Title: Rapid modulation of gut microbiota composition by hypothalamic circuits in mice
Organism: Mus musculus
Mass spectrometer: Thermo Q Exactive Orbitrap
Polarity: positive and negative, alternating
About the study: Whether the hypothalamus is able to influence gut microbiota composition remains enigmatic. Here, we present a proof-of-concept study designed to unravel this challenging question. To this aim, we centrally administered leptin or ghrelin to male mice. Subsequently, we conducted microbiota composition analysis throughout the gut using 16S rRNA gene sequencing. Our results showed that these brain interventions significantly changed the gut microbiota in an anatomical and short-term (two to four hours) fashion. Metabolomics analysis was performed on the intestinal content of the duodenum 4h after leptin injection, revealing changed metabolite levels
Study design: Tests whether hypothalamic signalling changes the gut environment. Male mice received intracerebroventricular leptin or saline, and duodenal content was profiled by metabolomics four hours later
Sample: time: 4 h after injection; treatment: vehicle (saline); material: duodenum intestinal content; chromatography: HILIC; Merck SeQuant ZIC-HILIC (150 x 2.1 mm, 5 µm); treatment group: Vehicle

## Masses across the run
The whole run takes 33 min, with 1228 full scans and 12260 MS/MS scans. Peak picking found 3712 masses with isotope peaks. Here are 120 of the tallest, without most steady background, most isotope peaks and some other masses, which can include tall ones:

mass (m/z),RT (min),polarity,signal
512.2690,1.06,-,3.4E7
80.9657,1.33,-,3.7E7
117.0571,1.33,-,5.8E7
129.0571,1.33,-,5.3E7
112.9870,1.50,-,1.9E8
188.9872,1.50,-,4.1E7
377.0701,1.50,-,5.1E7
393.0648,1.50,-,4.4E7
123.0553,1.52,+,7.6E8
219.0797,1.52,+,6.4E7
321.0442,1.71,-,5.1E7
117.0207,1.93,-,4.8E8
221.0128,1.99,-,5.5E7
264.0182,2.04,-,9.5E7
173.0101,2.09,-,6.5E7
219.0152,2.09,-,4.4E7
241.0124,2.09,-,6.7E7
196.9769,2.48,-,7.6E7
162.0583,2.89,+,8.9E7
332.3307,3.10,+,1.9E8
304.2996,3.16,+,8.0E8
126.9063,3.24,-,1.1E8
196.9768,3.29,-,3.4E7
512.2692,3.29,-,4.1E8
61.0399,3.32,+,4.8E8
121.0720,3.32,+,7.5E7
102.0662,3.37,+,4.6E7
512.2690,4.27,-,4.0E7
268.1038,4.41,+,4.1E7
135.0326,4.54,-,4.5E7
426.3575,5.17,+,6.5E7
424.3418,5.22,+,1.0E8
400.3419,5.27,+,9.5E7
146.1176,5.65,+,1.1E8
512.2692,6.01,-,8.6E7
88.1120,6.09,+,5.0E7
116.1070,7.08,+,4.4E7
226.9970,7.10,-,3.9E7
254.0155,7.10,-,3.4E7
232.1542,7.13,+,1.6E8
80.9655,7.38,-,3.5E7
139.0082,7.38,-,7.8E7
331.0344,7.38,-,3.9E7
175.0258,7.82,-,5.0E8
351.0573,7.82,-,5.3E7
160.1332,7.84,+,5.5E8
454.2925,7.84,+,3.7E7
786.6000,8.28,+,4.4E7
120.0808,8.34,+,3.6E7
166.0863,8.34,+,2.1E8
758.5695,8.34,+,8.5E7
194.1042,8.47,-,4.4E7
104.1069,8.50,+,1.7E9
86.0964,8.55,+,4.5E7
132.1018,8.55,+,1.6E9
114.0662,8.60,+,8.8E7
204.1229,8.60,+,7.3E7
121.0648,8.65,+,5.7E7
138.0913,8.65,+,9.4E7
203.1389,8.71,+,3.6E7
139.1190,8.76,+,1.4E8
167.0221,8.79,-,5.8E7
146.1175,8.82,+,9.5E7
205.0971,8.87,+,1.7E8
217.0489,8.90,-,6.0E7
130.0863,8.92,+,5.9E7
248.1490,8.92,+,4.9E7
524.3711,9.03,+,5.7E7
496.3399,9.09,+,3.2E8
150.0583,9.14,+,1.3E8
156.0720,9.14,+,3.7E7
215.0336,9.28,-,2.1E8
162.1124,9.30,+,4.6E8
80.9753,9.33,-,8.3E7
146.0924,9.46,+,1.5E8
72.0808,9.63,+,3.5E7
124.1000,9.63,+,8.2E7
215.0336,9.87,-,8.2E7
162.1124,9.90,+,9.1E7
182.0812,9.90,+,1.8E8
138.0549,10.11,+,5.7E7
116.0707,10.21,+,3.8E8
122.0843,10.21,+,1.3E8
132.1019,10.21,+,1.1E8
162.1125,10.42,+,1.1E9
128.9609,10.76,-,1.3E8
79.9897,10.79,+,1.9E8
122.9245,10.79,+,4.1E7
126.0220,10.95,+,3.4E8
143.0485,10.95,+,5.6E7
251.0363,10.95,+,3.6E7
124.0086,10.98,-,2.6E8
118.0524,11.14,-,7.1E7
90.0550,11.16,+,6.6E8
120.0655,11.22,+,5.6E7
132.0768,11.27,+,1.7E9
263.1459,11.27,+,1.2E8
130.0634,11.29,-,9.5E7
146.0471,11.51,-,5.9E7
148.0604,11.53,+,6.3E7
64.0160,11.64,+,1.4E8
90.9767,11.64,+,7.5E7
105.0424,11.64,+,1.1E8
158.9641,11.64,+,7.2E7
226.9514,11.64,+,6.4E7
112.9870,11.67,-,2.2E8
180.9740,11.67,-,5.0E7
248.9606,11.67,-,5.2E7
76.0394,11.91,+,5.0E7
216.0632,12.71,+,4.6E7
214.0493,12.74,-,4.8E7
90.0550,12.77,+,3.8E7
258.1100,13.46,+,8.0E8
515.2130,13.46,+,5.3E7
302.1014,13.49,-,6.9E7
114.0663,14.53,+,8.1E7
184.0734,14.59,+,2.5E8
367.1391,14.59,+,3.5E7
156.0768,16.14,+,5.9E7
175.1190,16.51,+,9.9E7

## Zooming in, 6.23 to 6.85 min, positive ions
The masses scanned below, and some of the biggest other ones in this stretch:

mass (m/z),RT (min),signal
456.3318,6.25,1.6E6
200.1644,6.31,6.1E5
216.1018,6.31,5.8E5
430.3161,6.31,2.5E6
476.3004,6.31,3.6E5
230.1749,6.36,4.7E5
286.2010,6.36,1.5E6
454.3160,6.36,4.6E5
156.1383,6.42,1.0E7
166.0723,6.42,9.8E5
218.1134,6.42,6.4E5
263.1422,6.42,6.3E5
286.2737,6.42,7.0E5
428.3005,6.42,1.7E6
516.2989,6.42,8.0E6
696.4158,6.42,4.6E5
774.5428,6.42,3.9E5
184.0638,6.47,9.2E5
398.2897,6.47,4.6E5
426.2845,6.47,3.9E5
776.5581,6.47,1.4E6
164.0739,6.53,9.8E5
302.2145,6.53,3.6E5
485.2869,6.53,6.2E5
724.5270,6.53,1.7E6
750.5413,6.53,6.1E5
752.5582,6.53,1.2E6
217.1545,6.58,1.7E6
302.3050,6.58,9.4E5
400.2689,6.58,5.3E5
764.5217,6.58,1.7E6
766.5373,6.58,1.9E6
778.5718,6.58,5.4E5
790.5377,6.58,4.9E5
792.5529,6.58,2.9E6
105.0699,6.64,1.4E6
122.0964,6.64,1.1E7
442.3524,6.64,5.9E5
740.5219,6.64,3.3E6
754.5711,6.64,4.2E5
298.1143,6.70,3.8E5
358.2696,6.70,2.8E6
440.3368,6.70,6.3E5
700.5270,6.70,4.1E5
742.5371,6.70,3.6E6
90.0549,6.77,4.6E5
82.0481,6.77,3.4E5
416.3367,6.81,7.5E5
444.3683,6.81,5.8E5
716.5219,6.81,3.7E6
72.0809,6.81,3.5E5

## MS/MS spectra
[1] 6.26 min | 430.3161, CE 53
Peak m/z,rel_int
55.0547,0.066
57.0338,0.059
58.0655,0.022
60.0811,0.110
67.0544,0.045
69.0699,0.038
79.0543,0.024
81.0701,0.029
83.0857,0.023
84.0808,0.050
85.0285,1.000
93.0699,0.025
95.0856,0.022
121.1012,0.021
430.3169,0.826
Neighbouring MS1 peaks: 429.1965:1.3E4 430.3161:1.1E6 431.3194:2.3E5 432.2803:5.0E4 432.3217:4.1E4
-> acylcarnitine; CAR 16:1;O2; C23H43NO6; [M+H]+.
Peak assignments:
m/z 55.0547 C4H7+
m/z 57.0338 C3H5O+
m/z 60.0811 C3H10N+
m/z 67.0544 C5H7+
m/z 84.0808 C5H10N+
m/z 85.0285 C4H5O2+
m/z 430.3169 precursor

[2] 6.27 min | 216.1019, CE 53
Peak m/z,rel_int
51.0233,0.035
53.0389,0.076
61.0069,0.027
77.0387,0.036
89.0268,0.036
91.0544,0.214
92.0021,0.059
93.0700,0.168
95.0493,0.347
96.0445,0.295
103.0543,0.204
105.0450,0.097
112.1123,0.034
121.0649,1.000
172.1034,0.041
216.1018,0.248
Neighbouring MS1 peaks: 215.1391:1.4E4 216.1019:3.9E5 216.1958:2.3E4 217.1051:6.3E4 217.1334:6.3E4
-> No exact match. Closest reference: FA 8:2;O amide of tyramine ([M+H-H2O]+ 258.1489), shifted by -42.0470 (-C3H6). Ion formula C13H14NO2+. Treat the relationship as a lead only.
Peak assignments:
m/z 51.0233 C4H3+
m/z 53.0389 C4H5+
m/z 77.0387 C6H5+
m/z 91.0544 C7H7+
m/z 93.0700 C7H9+
m/z 95.0493 C6H7O+
m/z 96.0445 C5H6NO+
m/z 103.0543 C8H7+
m/z 121.0649 C8H9O+ (C5H5NO lost)
m/z 216.1018 precursor

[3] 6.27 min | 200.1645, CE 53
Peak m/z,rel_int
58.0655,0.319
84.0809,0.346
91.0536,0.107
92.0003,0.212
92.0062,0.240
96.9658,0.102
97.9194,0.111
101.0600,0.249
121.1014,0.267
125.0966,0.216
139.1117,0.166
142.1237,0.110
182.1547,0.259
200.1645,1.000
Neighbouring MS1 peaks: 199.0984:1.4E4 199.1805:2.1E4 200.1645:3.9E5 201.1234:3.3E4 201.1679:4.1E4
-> Ion formula probably C11H22NO2+. Estimated probability 0.79.
Peak assignments:
m/z 58.0655 C3H8N+
m/z 84.0809 C5H10N+
m/z 91.0536 C7H7+
m/z 101.0600 C5H9O2+ (C6H13N lost)
m/z 121.1014 C9H13+
m/z 125.0966 C8H13O+ (C3H9NO lost)
m/z 139.1117 C9H15O+ (C2H7NO lost)
m/z 142.1237 C8H16NO+ (C3H6O lost)
m/z 182.1547 C11H20NO+ (H2O lost)
m/z 200.1645 precursor

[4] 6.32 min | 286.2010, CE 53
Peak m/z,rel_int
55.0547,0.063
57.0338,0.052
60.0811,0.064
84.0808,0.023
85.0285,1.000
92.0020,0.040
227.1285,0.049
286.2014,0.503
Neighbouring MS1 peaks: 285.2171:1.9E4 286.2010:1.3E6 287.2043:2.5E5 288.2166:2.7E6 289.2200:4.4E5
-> The ion is C15H28NO4+. Estimated probability 1.00. Likely class: Fatty Acyls.
Peak assignments:
m/z 55.0547 C4H7+
m/z 57.0338 C3H5O+
m/z 60.0811 C3H10N+
m/z 85.0285 C4H5O2+
m/z 227.1285 C12H19O4+ (C3H9N lost)
m/z 286.2014 precursor

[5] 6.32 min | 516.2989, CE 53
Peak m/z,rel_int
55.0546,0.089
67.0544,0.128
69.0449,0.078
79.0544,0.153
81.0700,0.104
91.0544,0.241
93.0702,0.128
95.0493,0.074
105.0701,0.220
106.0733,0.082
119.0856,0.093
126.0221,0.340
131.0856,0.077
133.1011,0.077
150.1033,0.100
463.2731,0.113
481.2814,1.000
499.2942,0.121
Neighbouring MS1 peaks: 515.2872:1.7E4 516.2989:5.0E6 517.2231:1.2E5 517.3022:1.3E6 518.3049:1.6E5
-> The ion is C26H46NO7S+. Estimated probability 0.92. Likely class: Steroids and steroid derivatives.
Peak assignments:
m/z 55.0546 C4H7+
m/z 67.0544 C5H7+
m/z 79.0544 C6H7+
m/z 81.0700 C6H9+
m/z 91.0544 C7H7+
m/z 93.0702 C7H9+
m/z 95.0493 C6H7O+
m/z 105.0701 C8H9+
m/z 119.0856 C9H11+
m/z 126.0221 C2H8NO3S+
m/z 131.0856 C10H11+
m/z 133.1011 C10H13+
m/z 150.1033 C10H14O+•
m/z 463.2731 C23H43O7S+ (C3H3N lost)

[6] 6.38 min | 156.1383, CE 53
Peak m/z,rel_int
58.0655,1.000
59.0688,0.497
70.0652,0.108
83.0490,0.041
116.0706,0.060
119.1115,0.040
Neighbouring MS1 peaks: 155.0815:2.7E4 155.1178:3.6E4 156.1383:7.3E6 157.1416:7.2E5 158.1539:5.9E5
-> [M+H]+ of C9H17NO, probably Triacetonamine, CC1(C)CC(=O)CC(C)(C)N1. Estimated probability 0.86. Likely class: Piperidines.
Peak assignments:
m/z 58.0655 C3H8N+ (C6H10O lost)
m/z 70.0652 C4H8N+ (C5H10O lost)
m/z 83.0490 C5H7O+ (C4H11N lost)
Structure candidates for C9H17NO [M+H]+, most likely first:
0.86 Triacetonamine, CC1(C)CC(=O)CC(C)(C)N1
0.14 something else

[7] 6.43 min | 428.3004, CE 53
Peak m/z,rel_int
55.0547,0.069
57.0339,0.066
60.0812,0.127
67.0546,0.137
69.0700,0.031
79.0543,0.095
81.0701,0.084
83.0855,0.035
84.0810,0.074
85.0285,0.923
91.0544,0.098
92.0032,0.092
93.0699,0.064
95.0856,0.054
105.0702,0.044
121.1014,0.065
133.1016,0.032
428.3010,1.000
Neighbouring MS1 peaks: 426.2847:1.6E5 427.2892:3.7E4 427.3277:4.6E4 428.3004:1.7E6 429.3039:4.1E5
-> Level 3: CAR 16:2;O2 | C23H41NO6 | [M+H]+.
Peak assignments:
m/z 55.0547 C4H7+
m/z 57.0339 C3H5O+
m/z 60.0812 C3H10N+
m/z 67.0546 C5H7+
m/z 79.0543 C6H7+
m/z 81.0701 C6H9+
m/z 84.0810 C5H10N+
m/z 85.0285 C4H5O2+
m/z 91.0544 C7H7+
m/z 93.0699 C7H9+
m/z 95.0856 C7H11+
m/z 105.0702 C8H9+
m/z 121.1014 C9H13+
m/z 428.3010 precursor

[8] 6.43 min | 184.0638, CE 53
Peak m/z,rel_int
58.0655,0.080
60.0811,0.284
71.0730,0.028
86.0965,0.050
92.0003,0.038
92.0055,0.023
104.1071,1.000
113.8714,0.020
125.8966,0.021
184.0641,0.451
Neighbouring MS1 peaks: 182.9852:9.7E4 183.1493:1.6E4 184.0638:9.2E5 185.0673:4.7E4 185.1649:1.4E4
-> The ion is C5H14NO4S+. Estimated probability 1.00. Likely class: Organic sulfuric acids and derivatives.
Peak assignments:
m/z 58.0655 C3H8N+
m/z 60.0811 C3H10N+
m/z 86.0965 C5H12N+ (H2O4S lost)
m/z 104.1071 C5H14NO+ (SO3 lost)
m/z 184.0641 precursor

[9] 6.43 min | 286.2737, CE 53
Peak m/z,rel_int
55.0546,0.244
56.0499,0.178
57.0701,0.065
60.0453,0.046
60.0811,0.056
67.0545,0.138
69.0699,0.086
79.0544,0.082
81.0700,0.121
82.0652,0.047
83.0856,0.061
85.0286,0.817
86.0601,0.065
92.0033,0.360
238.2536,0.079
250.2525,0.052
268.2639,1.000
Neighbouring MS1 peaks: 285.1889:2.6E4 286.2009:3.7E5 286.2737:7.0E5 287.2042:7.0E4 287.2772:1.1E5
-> C17H36NO2+; most likely C17H35NO2 as [M+H]+. No structure assigned. Estimated probability 0.95.
Peak assignments:
m/z 55.0546 C4H7+
m/z 56.0499 C3H6N+
m/z 57.0701 C4H9+
m/z 60.0453 C2H6NO+
m/z 60.0811 C3H10N+
m/z 67.0545 C5H7+
m/z 69.0699 C5H9+
m/z 79.0544 C6H7+
m/z 81.0700 C6H9+
m/z 82.0652 C5H8N+
m/z 83.0856 C6H11+
m/z 85.0286 C4H5O2+
m/z 86.0601 C4H8NO+
m/z 238.2536 C16H32N+ (CH4O2 lost)
m/z 250.2525 C17H32N+ (2 H2O lost)
m/z 268.2639 C17H34NO+ (H2O lost)
Structure candidates for C17H35NO2 [M+H]+, most likely first:
0.10 CCCCCCCCCCCC1CCC(O)C(CO)N1 (in silico)
0.90 something else

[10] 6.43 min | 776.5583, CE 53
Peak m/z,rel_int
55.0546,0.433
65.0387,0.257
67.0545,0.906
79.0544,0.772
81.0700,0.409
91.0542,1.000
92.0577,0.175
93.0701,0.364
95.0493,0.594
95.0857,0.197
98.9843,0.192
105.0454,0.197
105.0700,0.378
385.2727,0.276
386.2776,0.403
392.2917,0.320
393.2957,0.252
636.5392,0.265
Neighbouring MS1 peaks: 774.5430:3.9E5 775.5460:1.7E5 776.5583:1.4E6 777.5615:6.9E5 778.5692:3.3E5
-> Ion formula probably C45H79NO7P+. Estimated probability 0.59.
Peak assignments:
m/z 55.0546 C4H7+
m/z 65.0387 C5H5+
m/z 67.0545 C5H7+
m/z 79.0544 C6H7+
m/z 81.0700 C6H9+
m/z 91.0542 C7H7+
m/z 93.0701 C7H9+
m/z 95.0493 C6H7O+
m/z 95.0857 C7H11+
m/z 98.9843 H4O4P+
m/z 105.0700 C8H9+
m/z 385.2727 C18H42O6P+
m/z 392.2917 C24H40O4+•

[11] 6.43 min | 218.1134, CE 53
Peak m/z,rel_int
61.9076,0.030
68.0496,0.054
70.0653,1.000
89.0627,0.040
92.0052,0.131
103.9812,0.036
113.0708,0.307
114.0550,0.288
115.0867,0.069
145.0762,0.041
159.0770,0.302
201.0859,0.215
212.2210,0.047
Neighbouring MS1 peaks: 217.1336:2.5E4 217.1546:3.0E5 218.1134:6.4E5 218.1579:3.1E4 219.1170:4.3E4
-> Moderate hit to Acetylcitrulline, CC(=O)NC(CCCNC(N)=O)C(=O)O; C8H15N3O4 as [M+H]+. The formula is firmer than the structure. (Organic acids and derivatives > Carboxylic acids and derivatives).
Peak assignments:
m/z 70.0653 C4H8N+
m/z 113.0708 C5H9N2O+
m/z 114.0550 C5H8NO2+
m/z 115.0867 C5H11N2O+
m/z 159.0770 C6H11N2O3+ (C2H5NO lost)

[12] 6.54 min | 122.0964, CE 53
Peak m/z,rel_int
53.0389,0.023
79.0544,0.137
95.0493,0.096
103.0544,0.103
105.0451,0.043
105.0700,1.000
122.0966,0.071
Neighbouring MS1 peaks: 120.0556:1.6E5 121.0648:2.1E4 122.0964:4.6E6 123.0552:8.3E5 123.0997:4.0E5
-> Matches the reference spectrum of Phenethylamine. Formula C8H11N, ion [M+H]+, structure NCCc1ccccc1. Belongs to Benzenoids > Benzene and substituted derivatives.
Peak assignments:
m/z 53.0389 C4H5+ (C4H7N lost)
m/z 79.0544 C6H7+ (C2H5N lost)
m/z 105.0700 C8H9+ (NH3 lost)
m/z 122.0966 precursor

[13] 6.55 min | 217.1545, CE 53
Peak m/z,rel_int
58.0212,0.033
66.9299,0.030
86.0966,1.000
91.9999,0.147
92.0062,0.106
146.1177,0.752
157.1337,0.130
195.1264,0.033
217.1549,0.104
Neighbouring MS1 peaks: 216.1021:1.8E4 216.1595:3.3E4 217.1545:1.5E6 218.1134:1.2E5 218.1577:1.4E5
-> C10H21N2O3+; most likely C10H20N2O3 as [M+H]+. No structure assigned. Estimated probability 0.98. Likely class: Carboxylic acids and derivatives.
Peak assignments:
m/z 86.0966 C5H12N+
m/z 146.1177 C7H16NO2+ (C3H5NO lost)
m/z 157.1337 C8H17N2O+ (C2H4O2 lost)
m/z 217.1549 precursor

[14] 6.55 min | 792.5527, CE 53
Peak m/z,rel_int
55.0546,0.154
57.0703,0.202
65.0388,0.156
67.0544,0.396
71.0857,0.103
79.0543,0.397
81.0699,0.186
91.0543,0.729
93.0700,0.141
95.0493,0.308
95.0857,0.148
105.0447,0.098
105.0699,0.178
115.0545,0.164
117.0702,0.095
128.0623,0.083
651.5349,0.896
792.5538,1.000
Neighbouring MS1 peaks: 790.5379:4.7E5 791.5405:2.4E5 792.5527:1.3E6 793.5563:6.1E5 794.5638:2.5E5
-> phosphatidylethanolamine; PE 40:6; C45H78NO8P; [M+H]+.
Peak assignments:
m/z 55.0546 C4H7+
m/z 57.0703 C4H9+
m/z 65.0388 C5H5+
m/z 67.0544 C5H7+
m/z 71.0857 C5H11+
m/z 79.0543 C6H7+
m/z 81.0699 C6H9+
m/z 91.0543 C7H7+
m/z 93.0700 C7H9+
m/z 95.0493 C6H7O+
m/z 95.0857 C7H11+
m/z 105.0699 C8H9+
m/z 115.0545 C9H7+
m/z 117.0702 C9H9+
m/z 651.5349 C43H71O4+
m/z 792.5538 precursor

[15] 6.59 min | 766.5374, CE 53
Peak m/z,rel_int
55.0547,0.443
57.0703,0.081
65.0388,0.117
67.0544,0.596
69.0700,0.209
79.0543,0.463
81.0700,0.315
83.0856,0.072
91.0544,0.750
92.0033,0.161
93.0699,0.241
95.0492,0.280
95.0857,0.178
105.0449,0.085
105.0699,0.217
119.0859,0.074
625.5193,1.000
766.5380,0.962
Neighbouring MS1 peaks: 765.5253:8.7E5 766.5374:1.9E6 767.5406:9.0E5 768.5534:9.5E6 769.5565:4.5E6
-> PE 38:5, C43H76NO8P, [M+H]+; phosphatidylethanolamine by its class-specific fragments.
Peak assignments:
m/z 55.0547 C4H7+
m/z 57.0703 C4H9+
m/z 65.0388 C5H5+
m/z 67.0544 C5H7+
m/z 69.0700 C5H9+
m/z 79.0543 C6H7+
m/z 81.0700 C6H9+
m/z 83.0856 C6H11+
m/z 91.0544 C7H7+
m/z 93.0699 C7H9+
m/z 95.0492 C6H7O+
m/z 95.0857 C7H11+
m/z 105.0699 C8H9+
m/z 119.0859 C9H11+
m/z 625.5193 C41H69O4+
m/z 766.5380 precursor

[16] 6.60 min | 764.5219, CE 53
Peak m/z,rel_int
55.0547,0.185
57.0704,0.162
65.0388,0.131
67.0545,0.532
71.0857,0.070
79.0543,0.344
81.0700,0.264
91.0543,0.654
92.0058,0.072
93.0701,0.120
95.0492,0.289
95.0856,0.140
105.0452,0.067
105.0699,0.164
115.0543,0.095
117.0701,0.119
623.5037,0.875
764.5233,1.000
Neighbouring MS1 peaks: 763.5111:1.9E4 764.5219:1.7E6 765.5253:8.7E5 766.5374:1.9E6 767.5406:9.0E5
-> The ion is C43H75NO8P+. Estimated probability 1.00. Likely class: Glycerophospholipids.
Peak assignments:
m/z 55.0547 C4H7+
m/z 57.0704 C4H9+
m/z 65.0388 C5H5+
m/z 67.0545 C5H7+
m/z 71.0857 C5H11+
m/z 79.0543 C6H7+
m/z 81.0700 C6H9+
m/z 91.0543 C7H7+
m/z 93.0701 C7H9+
m/z 95.0492 C6H7O+
m/z 95.0856 C7H11+
m/z 105.0699 C8H9+
m/z 115.0543 C9H7+
m/z 117.0701 C9H9+
m/z 623.5037 C41H67O4+
m/z 764.5233 precursor

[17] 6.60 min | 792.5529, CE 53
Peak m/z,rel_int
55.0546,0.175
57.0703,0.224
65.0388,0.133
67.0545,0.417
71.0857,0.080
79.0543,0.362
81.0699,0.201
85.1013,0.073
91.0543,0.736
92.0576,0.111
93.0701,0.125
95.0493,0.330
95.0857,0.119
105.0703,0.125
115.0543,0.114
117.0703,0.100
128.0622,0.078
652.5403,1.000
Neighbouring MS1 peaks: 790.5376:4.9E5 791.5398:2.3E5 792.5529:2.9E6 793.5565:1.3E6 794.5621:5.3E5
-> Ion formula probably C45H79NO8P+. Estimated probability 0.52.
Peak assignments:
m/z 55.0546 C4H7+
m/z 57.0703 C4H9+
m/z 65.0388 C5H5+
m/z 67.0545 C5H7+
m/z 71.0857 C5H11+
m/z 79.0543 C6H7+
m/z 81.0699 C6H9+
m/z 85.1013 C6H13+
m/z 91.0543 C7H7+
m/z 93.0701 C7H9+
m/z 95.0493 C6H7O+
m/z 95.0857 C7H11+
m/z 105.0703 C8H9+
m/z 115.0543 C9H7+
m/z 117.0703 C9H9+

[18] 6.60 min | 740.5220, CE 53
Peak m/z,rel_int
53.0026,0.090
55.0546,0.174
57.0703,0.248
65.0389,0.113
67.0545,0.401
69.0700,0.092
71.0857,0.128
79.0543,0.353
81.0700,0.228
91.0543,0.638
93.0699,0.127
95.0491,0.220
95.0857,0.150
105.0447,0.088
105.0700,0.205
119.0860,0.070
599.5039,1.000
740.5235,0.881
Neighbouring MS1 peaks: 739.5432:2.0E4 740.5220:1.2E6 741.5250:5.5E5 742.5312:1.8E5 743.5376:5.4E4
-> Lipid: PE 36:4 (C41H74NO8P, [M+H]+).
Peak assignments:
m/z 53.0026 C3HO+
m/z 55.0546 C4H7+
m/z 57.0703 C4H9+
m/z 65.0389 C5H5+
m/z 67.0545 C5H7+
m/z 69.0700 C5H9+
m/z 71.0857 C5H11+
m/z 79.0543 C6H7+
m/z 81.0700 C6H9+
m/z 91.0543 C7H7+
m/z 93.0699 C7H9+
m/z 95.0491 C6H7O+
m/z 95.0857 C7H11+
m/z 105.0700 C8H9+
m/z 119.0860 C9H11+
m/z 599.5039 C39H67O4+
m/z 740.5235 precursor

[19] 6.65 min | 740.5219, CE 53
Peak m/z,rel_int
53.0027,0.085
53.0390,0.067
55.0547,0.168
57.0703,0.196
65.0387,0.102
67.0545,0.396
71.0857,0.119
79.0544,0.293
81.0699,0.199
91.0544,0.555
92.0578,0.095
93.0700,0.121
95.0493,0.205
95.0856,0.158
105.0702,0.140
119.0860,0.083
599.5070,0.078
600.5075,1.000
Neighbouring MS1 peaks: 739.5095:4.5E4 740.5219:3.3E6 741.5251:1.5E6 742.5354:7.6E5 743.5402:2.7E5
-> The ion is C41H75NO8P+. Estimated probability 0.92. Likely class: Glycerophospholipids.
Peak assignments:
m/z 53.0027 C3HO+
m/z 53.0390 C4H5+
m/z 55.0547 C4H7+
m/z 57.0703 C4H9+
m/z 65.0387 C5H5+
m/z 67.0545 C5H7+
m/z 71.0857 C5H11+
m/z 79.0544 C6H7+
m/z 81.0699 C6H9+
m/z 91.0544 C7H7+
m/z 93.0700 C7H9+
m/z 95.0493 C6H7O+
m/z 95.0856 C7H11+
m/z 105.0702 C8H9+
m/z 119.0860 C9H11+

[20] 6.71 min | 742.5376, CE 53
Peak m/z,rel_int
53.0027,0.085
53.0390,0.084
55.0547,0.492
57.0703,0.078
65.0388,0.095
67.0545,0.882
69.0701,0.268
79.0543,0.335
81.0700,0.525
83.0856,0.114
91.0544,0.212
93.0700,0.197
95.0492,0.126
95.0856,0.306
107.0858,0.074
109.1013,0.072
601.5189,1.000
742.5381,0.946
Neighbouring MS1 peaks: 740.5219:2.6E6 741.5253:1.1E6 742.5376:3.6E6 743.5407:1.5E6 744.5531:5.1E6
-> [M+H]+ of PE 36:3, C41H76NO8P (rule-based lipid annotation).
Peak assignments:
m/z 53.0027 C3HO+
m/z 53.0390 C4H5+
m/z 55.0547 C4H7+
m/z 57.0703 C4H9+
m/z 65.0388 C5H5+
m/z 67.0545 C5H7+
m/z 69.0701 C5H9+
m/z 79.0543 C6H7+
m/z 81.0700 C6H9+
m/z 83.0856 C6H11+
m/z 91.0544 C7H7+
m/z 93.0700 C7H9+
m/z 95.0492 C6H7O+
m/z 95.0856 C7H11+
m/z 107.0858 C8H11+
m/z 109.1013 C8H13+
m/z 601.5189 C39H69O4+
m/z 742.5381 precursor

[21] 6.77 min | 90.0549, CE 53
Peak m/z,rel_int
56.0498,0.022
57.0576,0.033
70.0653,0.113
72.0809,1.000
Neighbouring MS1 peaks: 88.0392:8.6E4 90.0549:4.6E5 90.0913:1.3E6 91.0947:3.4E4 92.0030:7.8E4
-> The ion is C3H8NO2+. Much of the strong signal is not assigned to this ion. The spectrum may be mixed.

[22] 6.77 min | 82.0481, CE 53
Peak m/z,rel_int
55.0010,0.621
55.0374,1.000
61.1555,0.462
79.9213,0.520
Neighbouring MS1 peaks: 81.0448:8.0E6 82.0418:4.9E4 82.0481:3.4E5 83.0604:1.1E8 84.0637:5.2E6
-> The ion is C4H5N2+. What was isolated is the M+1 isotope of that ion.

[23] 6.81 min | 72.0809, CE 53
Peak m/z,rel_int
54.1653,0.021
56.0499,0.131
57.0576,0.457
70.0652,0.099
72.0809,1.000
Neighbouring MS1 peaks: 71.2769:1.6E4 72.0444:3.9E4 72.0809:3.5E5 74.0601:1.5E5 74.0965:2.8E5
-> The ion is C4H10N+. Estimated probability 1.00.
Peak assignments:
m/z 56.0499 C3H6N+ (CH4 lost)
m/z 72.0809 precursor

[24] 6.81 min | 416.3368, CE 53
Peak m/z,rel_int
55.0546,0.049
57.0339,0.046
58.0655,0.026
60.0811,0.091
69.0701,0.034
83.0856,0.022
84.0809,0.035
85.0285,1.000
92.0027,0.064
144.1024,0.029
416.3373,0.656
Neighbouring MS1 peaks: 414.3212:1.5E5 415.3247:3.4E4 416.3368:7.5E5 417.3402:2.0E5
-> Lipid: CAR 16:0;O (C23H45NO5, [M+H]+).
Peak assignments:
m/z 55.0546 C4H7+
m/z 57.0339 C3H5O+
m/z 60.0811 C3H10N+
m/z 85.0285 C4H5O2+
m/z 416.3373 precursor

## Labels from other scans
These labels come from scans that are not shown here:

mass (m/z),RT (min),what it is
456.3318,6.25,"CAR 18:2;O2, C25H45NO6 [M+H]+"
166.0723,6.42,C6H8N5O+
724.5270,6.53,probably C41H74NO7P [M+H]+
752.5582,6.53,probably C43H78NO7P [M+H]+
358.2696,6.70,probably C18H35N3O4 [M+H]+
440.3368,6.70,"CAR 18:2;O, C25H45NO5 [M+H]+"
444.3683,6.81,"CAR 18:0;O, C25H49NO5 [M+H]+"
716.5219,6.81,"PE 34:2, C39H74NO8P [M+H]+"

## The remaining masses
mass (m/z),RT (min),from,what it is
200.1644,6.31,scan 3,tentatively C11H22NO2+
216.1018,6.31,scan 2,C13H14NO2+
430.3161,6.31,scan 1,"CAR 16:1;O2, C23H43NO6 [M+H]+"
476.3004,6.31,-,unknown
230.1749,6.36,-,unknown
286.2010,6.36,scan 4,C15H28NO4+
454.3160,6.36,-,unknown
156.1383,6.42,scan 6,"likely Triacetonamine, C9H17NO [M+H]+, usually a lab contaminant"
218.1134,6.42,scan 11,"tentatively Acetylcitrulline or an isomer, C8H15N3O4 [M+H]+"
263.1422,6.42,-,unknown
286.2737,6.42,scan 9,probably C17H35NO2 [M+H]+
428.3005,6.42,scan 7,"CAR 16:2;O2, C23H41NO6 [M+H]+"
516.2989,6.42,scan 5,C26H46NO7S+
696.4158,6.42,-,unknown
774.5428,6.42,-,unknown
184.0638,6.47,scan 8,C5H14NO4S+
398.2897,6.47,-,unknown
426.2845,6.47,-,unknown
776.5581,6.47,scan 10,tentatively C45H79NO7P+
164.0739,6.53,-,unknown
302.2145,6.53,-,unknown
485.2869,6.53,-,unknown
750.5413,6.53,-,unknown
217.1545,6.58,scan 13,probably C10H20N2O3 [M+H]+
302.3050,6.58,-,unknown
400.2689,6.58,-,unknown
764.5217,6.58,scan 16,C43H75NO8P+
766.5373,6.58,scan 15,"PE 38:5, C43H76NO8P [M+H]+"
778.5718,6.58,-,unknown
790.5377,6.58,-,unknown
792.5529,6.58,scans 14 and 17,"PE 40:6, C45H78NO8P [M+H]+"
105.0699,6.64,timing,probably [M+H-NH3]+ of the molecule that gives 122.0964 (putatively Phenethylamine)
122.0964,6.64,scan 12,"putatively Phenethylamine, C8H11N [M+H]+"
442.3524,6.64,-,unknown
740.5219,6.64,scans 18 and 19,"PE 36:4, C41H74NO8P [M+H]+"
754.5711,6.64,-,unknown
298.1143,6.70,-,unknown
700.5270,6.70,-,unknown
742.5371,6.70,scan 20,"PE 36:3, C41H76NO8P [M+H]+"
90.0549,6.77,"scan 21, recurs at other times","probably C3H8NO2+ (the spectrum may be mixed) (perhaps background, or a peak's tail)"
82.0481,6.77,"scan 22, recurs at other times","perhaps an isotope peak of C4H5N2+ (perhaps background, or a peak's tail)"
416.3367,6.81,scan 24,"CAR 16:0;O, C23H45NO5 [M+H]+"
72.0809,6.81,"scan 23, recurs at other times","C4H10N+ (perhaps background, or a peak's tail)"

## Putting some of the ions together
- At 6.64 min, 2 masses probably come from one molecule, putatively Phenethylamine (C8H11N): 122.0964 [M+H]+ and 105.0699 [M+H-NH3]+.